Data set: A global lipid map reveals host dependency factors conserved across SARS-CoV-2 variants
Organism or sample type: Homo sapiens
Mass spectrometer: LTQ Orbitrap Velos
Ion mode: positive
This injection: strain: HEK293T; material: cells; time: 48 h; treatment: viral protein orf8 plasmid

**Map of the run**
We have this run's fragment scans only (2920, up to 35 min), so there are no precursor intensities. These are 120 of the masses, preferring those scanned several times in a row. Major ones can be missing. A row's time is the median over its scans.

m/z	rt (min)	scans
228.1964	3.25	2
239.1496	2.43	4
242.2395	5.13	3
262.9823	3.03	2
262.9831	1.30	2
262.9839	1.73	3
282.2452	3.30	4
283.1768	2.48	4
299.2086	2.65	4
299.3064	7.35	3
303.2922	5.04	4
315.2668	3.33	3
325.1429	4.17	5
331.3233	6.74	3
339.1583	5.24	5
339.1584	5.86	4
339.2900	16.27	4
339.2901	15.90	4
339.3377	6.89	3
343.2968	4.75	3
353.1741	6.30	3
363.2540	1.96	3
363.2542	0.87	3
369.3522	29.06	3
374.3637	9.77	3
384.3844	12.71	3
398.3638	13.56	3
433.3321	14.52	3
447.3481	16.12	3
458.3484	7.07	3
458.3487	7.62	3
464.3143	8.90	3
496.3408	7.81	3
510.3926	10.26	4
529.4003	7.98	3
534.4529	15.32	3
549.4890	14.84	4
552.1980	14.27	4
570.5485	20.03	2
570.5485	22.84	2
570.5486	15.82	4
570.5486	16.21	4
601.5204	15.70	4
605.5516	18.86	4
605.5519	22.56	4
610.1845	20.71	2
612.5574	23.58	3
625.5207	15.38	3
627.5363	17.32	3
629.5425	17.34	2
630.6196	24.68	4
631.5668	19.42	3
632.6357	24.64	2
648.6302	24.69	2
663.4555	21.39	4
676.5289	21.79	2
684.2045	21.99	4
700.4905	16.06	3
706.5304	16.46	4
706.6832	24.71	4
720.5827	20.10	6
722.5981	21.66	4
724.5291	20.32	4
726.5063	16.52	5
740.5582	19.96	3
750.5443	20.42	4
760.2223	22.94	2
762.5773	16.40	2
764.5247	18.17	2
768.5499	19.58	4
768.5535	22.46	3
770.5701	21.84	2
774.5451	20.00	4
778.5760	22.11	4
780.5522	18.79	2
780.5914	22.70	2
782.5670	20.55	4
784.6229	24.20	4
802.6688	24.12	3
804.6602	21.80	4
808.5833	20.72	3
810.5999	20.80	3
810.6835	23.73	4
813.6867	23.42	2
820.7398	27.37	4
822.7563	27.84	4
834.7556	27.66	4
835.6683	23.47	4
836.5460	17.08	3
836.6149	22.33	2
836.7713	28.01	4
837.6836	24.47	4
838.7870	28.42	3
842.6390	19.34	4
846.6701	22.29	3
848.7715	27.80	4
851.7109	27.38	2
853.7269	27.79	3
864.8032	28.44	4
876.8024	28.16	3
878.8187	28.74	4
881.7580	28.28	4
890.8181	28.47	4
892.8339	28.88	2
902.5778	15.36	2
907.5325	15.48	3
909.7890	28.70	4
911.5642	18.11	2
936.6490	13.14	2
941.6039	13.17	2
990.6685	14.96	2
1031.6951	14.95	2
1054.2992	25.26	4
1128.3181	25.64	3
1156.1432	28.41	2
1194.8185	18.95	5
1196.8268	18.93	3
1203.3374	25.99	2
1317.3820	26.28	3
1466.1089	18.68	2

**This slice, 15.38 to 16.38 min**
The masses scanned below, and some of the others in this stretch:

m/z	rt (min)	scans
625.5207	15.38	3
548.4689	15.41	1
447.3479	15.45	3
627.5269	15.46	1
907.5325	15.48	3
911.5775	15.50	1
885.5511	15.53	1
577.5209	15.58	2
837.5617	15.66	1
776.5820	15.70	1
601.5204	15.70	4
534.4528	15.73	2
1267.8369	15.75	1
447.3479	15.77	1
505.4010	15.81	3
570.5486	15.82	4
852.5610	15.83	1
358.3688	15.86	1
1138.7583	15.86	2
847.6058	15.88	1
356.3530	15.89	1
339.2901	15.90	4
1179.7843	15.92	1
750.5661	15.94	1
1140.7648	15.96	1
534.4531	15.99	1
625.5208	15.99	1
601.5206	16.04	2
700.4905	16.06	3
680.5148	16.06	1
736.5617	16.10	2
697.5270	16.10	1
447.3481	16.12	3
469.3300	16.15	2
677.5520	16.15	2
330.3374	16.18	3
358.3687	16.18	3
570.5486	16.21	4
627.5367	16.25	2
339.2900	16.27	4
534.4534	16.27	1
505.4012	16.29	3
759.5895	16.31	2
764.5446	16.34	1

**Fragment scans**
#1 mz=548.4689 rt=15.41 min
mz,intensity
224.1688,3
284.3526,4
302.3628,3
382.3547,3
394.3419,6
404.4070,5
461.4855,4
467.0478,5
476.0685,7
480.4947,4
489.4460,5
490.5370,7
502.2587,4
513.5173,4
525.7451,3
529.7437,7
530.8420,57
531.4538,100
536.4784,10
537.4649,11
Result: Tentative composition C34H62NO4+. This scan alone may not settle the call. Some main peaks are unassigned, so the spectrum may be mixed.

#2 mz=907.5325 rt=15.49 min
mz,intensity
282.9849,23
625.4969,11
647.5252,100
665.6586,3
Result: Ion C47H81NaO13P+, likely [M+Na]+ of C47H81O13P; structure open. Likely class: Glycerophospholipids. This scan alone may not settle the call.

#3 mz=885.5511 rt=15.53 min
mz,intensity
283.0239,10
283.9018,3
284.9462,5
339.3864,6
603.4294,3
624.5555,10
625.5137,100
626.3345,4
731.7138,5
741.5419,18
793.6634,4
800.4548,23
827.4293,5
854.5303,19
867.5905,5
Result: Comes out with scan 2, and together they fit one molecule, C47H81O13P, as [M+Na]+ there and [M+H]+ here. Probably PI 38:5, C47H81O13P, as [M+H]+.

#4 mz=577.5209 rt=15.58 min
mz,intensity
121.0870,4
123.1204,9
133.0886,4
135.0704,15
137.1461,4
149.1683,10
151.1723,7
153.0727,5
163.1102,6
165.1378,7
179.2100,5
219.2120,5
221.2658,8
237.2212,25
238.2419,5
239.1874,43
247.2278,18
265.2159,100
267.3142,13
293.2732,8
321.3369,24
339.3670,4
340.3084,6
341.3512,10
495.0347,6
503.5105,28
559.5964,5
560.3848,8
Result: Tentative composition C37H69O4+.

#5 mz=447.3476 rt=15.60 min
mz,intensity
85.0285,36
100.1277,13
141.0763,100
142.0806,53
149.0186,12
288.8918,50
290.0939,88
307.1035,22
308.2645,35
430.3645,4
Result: The ion is C28H47O4+. This scan alone may not settle the call. Some main peaks are unassigned, so the spectrum may be mixed.

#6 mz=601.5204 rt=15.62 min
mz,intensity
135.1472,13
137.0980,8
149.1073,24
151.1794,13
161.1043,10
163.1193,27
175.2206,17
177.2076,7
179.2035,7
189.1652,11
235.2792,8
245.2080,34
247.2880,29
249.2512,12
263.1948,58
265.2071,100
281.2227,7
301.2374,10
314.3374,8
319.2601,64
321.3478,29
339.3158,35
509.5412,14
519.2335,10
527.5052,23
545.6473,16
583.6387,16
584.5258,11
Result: Tentative composition C39H69O4+. This scan alone may not settle the call. Some main peaks are unassigned, so the spectrum may be mixed.

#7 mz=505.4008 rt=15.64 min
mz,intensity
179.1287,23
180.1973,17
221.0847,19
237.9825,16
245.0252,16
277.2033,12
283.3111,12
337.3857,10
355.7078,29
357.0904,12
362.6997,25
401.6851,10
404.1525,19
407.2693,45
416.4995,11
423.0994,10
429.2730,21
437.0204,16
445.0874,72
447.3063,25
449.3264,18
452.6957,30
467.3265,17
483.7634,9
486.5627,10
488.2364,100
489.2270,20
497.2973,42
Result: Tentative composition C30H53N2O4+. This scan alone may not settle the call. Some main peaks are unassigned, so the spectrum may be mixed.

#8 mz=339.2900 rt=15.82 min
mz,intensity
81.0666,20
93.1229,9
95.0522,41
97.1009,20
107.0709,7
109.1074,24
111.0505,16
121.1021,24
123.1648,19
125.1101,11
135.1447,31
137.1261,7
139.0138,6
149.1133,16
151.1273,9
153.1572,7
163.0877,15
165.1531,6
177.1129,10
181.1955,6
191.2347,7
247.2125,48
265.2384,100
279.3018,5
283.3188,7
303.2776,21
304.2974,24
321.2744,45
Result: Tentative composition C21H39O3+. Some main peaks are unassigned, so the spectrum may be mixed.

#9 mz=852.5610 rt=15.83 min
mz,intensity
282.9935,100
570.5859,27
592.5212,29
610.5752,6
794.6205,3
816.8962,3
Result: Tentative composition C43H83NO13P+. This scan alone may not settle the call.

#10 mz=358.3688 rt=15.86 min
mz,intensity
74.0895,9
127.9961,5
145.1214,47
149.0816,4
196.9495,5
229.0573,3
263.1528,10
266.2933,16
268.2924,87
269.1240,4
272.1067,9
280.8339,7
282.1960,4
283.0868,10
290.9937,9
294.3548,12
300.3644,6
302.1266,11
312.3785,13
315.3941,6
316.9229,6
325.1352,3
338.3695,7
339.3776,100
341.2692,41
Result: Tentative composition C22H48NO2+.

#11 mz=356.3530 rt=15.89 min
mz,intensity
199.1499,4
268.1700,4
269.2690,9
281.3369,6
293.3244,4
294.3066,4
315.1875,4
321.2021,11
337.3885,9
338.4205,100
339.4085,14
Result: The ion is C22H46NO2+. Some main peaks are unassigned, so the spectrum may be mixed.

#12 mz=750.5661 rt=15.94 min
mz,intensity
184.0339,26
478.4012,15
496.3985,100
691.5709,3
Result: Tentative composition C40H81NO9P+. This scan alone may not settle the call.

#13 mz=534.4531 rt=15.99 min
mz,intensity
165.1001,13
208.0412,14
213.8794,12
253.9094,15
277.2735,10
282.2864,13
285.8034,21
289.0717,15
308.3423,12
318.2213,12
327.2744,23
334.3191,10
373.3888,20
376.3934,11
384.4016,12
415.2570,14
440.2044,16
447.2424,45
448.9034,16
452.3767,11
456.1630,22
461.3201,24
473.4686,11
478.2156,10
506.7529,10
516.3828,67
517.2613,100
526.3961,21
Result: Tentative composition C33H60NO4+. This scan alone may not settle the call. Some main peaks are unassigned, so the spectrum may be mixed.

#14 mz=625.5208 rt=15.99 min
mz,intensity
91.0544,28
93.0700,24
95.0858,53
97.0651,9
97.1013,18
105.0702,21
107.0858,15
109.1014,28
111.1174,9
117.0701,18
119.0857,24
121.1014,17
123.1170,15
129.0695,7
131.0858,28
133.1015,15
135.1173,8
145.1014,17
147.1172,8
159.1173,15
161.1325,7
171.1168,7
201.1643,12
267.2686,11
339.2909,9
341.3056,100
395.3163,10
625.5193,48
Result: Tentative composition C41H69O4+.

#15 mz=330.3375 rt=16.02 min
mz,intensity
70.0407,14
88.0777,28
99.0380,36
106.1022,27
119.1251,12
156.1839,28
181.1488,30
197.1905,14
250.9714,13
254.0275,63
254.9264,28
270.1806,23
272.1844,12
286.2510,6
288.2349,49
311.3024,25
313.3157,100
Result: Ion C20H44NO2+, likely [M+NH4]+ of C20H40O2; structure open. Some main peaks are unassigned, so the spectrum may be mixed.

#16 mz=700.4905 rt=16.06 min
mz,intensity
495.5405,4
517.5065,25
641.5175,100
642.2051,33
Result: The ion is C36H72NNaO8P+. This scan alone may not settle the call.

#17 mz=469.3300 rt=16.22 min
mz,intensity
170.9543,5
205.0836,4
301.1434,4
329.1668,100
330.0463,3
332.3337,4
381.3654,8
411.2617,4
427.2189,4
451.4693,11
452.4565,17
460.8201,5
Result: Tentative composition C28H46NaO4+. This scan alone may not settle the call. Some main peaks are unassigned, so the spectrum may be mixed.

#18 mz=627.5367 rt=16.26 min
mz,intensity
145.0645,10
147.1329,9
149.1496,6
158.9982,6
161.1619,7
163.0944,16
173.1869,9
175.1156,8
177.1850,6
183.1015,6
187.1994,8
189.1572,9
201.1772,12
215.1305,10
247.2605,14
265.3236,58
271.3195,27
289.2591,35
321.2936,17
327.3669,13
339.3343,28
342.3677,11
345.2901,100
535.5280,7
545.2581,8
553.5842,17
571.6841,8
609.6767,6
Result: Tentative composition C41H71O4+. Some main peaks are unassigned, so the spectrum may be mixed.

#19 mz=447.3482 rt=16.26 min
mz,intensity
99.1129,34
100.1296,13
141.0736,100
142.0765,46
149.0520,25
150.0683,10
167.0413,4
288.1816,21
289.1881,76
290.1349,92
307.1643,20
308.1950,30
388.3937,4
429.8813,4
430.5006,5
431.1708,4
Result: Tentative composition C28H47O4+. This scan alone may not settle the call. Some main peaks are unassigned, so the spectrum may be mixed.

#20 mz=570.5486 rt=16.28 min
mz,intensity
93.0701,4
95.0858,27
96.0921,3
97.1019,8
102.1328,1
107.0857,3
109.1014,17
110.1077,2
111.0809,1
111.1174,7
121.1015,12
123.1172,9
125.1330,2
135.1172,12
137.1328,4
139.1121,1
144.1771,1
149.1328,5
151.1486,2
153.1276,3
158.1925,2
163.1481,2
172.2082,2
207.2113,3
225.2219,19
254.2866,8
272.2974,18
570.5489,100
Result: By mass alone: 135.1172 C10H15+, 123.1172 C9H15+, 121.1015 C9H13+, 109.1014 C8H13+, 95.0858 C7H11+. No confident formula. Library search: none.

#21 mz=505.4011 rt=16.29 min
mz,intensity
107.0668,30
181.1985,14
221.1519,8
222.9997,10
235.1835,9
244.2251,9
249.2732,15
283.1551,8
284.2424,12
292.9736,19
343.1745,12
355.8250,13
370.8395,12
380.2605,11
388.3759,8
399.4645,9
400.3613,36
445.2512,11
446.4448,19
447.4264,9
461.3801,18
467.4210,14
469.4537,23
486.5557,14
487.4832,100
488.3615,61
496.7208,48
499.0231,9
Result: Tentative composition C30H53N2O4+. This scan alone may not settle the call. Some main peaks are unassigned, so the spectrum may be mixed.

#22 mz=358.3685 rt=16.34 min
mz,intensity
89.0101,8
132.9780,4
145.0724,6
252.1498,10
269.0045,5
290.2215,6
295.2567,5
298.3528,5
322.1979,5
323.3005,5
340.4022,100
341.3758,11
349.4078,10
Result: Tentative composition C22H48NO2+. Some main peaks are unassigned, so the spectrum may be mixed.

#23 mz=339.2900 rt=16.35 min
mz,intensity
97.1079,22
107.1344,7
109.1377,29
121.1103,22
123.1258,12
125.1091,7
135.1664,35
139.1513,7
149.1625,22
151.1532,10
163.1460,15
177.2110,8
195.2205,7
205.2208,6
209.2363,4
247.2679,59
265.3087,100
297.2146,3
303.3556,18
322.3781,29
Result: The ion is C21H39O3+. This scan alone may not settle the call. Some main peaks are unassigned, so the spectrum may be mixed.

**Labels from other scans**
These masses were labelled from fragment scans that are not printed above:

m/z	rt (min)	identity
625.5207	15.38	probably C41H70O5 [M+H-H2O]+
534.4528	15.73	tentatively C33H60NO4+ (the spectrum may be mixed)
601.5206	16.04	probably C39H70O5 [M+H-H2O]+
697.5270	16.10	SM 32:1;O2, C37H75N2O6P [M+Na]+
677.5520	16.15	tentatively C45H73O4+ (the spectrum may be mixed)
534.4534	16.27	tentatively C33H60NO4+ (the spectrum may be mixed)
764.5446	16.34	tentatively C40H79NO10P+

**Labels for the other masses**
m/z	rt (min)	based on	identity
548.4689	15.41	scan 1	tentatively C34H62NO4+ (the spectrum may be mixed)
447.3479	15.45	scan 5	probably C28H47O4+ (the spectrum may be mixed)
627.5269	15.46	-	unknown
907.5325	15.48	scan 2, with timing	probably [M+Na]+ of the molecule that gives 885.5511 (likely PI 38:5)
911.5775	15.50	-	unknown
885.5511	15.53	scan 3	likely PI 38:5, C47H81O13P [M+H]+
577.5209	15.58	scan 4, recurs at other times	tentatively C37H69O4+ (perhaps background, or a peak's tail)
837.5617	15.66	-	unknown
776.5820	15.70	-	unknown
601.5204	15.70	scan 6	tentatively C39H69O4+ (the spectrum may be mixed)
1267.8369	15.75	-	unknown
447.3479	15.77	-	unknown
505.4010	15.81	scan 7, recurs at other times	tentatively C30H53N2O4+ (the spectrum may be mixed) (perhaps background, or a peak's tail)
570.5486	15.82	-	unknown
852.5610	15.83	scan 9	tentatively C43H83NO13P+
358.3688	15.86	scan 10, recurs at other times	tentatively C22H48NO2+ (perhaps background, or a peak's tail)
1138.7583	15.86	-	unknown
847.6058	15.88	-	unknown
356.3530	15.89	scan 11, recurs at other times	probably C22H46NO2+ (the spectrum may be mixed) (perhaps background, or a peak's tail)
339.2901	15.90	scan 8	tentatively C21H39O3+ (the spectrum may be mixed)
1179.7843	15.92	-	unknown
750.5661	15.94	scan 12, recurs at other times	tentatively C40H81NO9P+ (perhaps background, or a peak's tail)
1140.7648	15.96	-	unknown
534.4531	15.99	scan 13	tentatively C33H60NO4+ (the spectrum may be mixed)
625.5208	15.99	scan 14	tentatively C41H69O4+
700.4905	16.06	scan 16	probably C36H72NNaO8P+
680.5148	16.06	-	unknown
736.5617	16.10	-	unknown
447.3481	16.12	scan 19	tentatively C28H47O4+ (the spectrum may be mixed)
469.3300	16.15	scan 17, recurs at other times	tentatively C28H46NaO4+ (the spectrum may be mixed) (perhaps background, or a peak's tail)
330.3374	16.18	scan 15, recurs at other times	probably C20H40O2 [M+NH4]+ (the spectrum may be mixed) (perhaps background, or a peak's tail)
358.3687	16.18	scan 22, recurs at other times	tentatively C22H48NO2+ (the spectrum may be mixed) (perhaps background, or a peak's tail)
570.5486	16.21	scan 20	unknown
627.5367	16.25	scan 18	tentatively C41H71O4+ (the spectrum may be mixed)
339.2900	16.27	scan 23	probably C21H39O3+ (the spectrum may be mixed)
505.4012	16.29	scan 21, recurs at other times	tentatively C30H53N2O4+ (the spectrum may be mixed) (perhaps background, or a peak's tail)
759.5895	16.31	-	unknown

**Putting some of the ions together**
- At 15.53 min, 2 masses probably come from one molecule, likely PI 38:5 (C47H81O13P): 885.5511 [M+H]+ and 907.5325 [M+Na]+.